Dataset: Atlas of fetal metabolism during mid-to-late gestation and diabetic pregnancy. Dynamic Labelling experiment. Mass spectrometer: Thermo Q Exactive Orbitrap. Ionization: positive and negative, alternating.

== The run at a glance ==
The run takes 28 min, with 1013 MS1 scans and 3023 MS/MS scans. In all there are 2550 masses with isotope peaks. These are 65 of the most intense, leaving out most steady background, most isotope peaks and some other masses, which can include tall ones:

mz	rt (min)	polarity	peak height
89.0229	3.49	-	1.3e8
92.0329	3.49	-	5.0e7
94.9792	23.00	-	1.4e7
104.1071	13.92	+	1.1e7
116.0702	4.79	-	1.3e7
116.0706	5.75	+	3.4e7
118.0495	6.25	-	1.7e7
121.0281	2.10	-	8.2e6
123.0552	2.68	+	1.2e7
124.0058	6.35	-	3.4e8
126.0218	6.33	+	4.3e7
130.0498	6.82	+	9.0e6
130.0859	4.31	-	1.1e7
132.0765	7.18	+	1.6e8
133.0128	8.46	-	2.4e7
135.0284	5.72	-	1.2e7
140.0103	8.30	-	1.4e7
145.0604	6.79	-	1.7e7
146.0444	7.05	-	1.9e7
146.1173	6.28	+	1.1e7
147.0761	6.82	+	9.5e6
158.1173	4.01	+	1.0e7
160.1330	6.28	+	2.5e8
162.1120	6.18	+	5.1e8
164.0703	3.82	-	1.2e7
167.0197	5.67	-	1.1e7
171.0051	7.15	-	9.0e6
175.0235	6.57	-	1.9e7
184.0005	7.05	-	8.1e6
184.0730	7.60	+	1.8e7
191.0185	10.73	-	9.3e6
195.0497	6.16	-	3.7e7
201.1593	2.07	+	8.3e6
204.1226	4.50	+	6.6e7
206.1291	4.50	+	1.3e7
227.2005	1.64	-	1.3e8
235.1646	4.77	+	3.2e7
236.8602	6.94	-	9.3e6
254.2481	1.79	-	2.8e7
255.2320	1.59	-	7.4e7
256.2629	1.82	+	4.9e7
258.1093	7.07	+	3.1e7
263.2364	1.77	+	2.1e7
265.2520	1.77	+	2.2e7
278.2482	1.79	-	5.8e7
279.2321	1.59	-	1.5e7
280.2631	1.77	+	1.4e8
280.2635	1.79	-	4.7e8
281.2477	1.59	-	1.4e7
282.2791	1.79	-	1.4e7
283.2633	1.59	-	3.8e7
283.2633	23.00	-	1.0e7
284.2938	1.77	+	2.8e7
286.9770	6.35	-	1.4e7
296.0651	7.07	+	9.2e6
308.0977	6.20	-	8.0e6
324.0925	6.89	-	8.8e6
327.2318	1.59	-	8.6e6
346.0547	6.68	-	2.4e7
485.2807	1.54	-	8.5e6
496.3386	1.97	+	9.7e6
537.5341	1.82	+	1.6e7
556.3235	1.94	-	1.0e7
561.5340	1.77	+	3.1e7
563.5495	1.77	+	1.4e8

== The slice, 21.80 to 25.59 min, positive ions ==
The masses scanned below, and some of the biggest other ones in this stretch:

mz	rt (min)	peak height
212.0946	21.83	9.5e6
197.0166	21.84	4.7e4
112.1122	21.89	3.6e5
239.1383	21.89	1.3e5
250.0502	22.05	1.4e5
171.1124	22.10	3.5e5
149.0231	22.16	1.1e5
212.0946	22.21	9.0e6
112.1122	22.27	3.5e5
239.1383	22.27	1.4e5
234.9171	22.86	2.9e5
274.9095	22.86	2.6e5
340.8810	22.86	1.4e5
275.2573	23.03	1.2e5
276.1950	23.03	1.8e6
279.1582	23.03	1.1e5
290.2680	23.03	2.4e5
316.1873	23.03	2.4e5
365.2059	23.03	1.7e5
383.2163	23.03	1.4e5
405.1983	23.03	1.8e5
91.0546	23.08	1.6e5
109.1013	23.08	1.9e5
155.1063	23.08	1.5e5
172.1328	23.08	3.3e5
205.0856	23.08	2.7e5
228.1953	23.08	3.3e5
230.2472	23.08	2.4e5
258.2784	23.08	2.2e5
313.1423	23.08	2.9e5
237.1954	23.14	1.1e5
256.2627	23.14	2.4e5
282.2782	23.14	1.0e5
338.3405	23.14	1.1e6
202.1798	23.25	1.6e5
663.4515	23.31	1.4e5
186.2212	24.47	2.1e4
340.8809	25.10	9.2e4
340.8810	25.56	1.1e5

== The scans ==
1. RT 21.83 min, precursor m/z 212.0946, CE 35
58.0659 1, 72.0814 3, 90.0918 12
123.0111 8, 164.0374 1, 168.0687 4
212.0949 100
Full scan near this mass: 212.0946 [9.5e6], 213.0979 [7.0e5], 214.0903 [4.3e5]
Ion formula C7H18NO4S+; adduct and structure open. Class: Organic sulfonic acids and derivatives.

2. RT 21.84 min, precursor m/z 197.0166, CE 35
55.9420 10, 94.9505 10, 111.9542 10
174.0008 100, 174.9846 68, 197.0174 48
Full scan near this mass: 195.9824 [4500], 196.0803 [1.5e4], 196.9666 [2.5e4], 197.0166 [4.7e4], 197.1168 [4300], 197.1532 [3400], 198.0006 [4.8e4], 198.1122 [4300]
Likely inorganic or metal-containing ion.

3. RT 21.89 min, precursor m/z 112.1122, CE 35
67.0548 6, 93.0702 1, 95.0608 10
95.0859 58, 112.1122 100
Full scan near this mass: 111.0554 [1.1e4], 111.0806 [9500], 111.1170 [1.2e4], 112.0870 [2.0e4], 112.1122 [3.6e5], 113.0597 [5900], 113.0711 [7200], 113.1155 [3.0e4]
Peaks explained: 95.0859 C7H11+, 67.0548 C5H7+. Ion formula C7H14N+; adduct and structure open.

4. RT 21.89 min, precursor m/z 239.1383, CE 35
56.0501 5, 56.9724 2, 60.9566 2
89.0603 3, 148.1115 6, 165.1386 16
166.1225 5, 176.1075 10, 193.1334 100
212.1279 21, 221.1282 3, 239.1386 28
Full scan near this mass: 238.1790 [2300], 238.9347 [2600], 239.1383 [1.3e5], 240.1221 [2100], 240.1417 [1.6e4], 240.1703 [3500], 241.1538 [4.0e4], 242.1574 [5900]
Ion formula C12H19N2O3+; adduct and structure open. Class: Carboxylic acids and derivatives.
Possible structures for C12H18N2O3 [M+H]+ (probability):
  0.04 O=C(O)C1C2CNCC(C2)C2CCCC(=O)N21
  0.04 2-amino-6-(2-formyl-5-methylpyrrol-1-yl)hexanoic acid, Cc1ccc(C=O)n1CCCCC(N)C(=O)O (in silico)
  0.03 O=C(O)C1CC2(CN1)CC1(CCCC1)NC2=O
  0.89 not listed

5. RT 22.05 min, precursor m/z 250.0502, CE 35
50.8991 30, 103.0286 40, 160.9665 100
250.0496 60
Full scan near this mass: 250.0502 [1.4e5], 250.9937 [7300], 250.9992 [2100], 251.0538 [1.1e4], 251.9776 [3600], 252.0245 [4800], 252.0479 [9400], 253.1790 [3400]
Ion formula C7H17KNO4S+; adduct and structure open. This ion alone may not settle the call.

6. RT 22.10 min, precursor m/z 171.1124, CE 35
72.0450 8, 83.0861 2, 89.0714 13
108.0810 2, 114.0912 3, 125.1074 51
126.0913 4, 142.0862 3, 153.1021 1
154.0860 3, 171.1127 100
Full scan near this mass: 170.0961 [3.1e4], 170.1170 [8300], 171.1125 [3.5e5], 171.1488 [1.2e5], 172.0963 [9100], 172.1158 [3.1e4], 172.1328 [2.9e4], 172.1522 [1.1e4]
Peaks explained: 125.1074 C7H13N2+, 89.0714 C3H9N2O+. Ion formula C8H15N2O2+; adduct and structure open.

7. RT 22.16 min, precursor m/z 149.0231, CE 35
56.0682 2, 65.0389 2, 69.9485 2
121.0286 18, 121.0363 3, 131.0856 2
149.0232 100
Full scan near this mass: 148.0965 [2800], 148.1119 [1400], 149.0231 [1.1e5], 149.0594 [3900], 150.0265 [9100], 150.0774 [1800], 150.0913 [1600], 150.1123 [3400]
Assigned ions: 121.0286 C7H5O2+, 65.0389 C5H5+. Ion formula C8H5O3+; adduct and structure open.

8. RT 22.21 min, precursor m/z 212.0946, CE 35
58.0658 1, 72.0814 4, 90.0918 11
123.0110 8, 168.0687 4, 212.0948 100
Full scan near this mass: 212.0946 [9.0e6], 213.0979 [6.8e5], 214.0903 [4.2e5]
Ion formula C7H18NO4S+; adduct and structure open. Class: Organic sulfonic acids and derivatives.

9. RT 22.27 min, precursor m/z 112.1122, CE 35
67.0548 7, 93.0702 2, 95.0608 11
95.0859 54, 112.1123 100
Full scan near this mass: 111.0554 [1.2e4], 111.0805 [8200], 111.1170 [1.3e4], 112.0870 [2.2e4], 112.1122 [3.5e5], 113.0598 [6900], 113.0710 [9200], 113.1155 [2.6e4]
Assigned product ions: 95.0859 C7H11+, 67.0548 C5H7+. Ion formula C7H14N+; adduct and structure open.

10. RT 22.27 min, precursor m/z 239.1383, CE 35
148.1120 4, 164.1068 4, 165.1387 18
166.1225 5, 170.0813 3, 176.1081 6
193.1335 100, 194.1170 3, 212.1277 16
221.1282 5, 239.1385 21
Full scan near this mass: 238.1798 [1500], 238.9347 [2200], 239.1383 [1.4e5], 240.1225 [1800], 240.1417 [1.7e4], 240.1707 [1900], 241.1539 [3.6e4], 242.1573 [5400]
Ion formula C12H19N2O3+; adduct and structure open. Class: Carboxylic acids and derivatives.
Possible structures for C12H18N2O3 [M+H]+ (probability):
  0.04 O=C(O)C1C2CNCC(C2)C2CCCC(=O)N21
  0.04 2-amino-6-(2-formyl-5-methylpyrrol-1-yl)hexanoic acid, Cc1ccc(C=O)n1CCCCC(N)C(=O)O (in silico)
  0.03 O=C(O)C1CC2(CN1)CC1(CCCC1)NC2=O
  0.89 not listed

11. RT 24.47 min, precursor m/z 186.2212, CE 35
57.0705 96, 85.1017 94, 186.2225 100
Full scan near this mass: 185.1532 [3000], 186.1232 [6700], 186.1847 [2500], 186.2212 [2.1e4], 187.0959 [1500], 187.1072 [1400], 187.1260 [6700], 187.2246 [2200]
Ion formula C12H28N+; adduct and structure open. Class: Organonitrogen compounds. A better scan would help confirm this.

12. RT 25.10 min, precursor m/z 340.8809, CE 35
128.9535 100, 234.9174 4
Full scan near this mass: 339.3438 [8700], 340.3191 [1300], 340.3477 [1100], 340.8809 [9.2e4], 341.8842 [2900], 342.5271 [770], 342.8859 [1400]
Likely inorganic or metal-containing ion.

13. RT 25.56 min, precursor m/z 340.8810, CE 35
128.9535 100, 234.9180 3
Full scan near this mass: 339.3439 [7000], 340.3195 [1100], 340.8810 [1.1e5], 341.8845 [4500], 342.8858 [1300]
Likely inorganic or metal-containing ion.

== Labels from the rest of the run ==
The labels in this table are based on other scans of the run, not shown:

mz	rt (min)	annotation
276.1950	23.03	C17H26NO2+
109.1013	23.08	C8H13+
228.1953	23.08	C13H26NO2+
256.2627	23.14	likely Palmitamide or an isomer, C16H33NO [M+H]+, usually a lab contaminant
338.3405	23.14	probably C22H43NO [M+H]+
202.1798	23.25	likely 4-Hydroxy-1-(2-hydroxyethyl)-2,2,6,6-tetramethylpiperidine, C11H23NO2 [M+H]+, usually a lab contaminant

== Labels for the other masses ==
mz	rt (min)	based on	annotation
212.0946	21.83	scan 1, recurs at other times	C7H18NO4S+ (perhaps background, or a peak's tail)
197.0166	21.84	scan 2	probably an inorganic or metal-containing ion
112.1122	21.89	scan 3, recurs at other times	C7H14N+ (perhaps background, or a peak's tail)
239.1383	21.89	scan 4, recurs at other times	C12H19N2O3+ (perhaps background, or a peak's tail)
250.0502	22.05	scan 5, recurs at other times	probably C7H17KNO4S+ (perhaps background, or a peak's tail)
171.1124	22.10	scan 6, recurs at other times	C8H15N2O2+ (perhaps background, or a peak's tail)
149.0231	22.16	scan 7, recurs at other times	C8H5O3+ (perhaps background, or a peak's tail)
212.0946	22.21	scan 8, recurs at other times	C7H18NO4S+ (perhaps background, or a peak's tail)
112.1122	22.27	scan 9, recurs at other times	C7H14N+ (perhaps background, or a peak's tail)
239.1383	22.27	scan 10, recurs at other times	C12H19N2O3+ (perhaps background, or a peak's tail)
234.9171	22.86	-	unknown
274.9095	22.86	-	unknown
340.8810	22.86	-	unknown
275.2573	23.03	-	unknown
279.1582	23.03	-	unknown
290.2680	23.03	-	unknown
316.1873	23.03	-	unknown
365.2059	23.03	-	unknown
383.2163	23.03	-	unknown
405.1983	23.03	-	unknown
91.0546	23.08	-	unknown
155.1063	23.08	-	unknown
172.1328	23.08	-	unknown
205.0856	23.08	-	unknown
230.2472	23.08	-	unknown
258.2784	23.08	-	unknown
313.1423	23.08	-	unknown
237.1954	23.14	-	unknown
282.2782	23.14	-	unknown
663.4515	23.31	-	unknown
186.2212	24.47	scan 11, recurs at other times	probably C12H28N+ (perhaps background, or a peak's tail)
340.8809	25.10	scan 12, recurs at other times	probably an inorganic or metal-containing ion (perhaps background, or a peak's tail)
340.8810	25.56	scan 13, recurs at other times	probably an inorganic or metal-containing ion (perhaps background, or a peak's tail)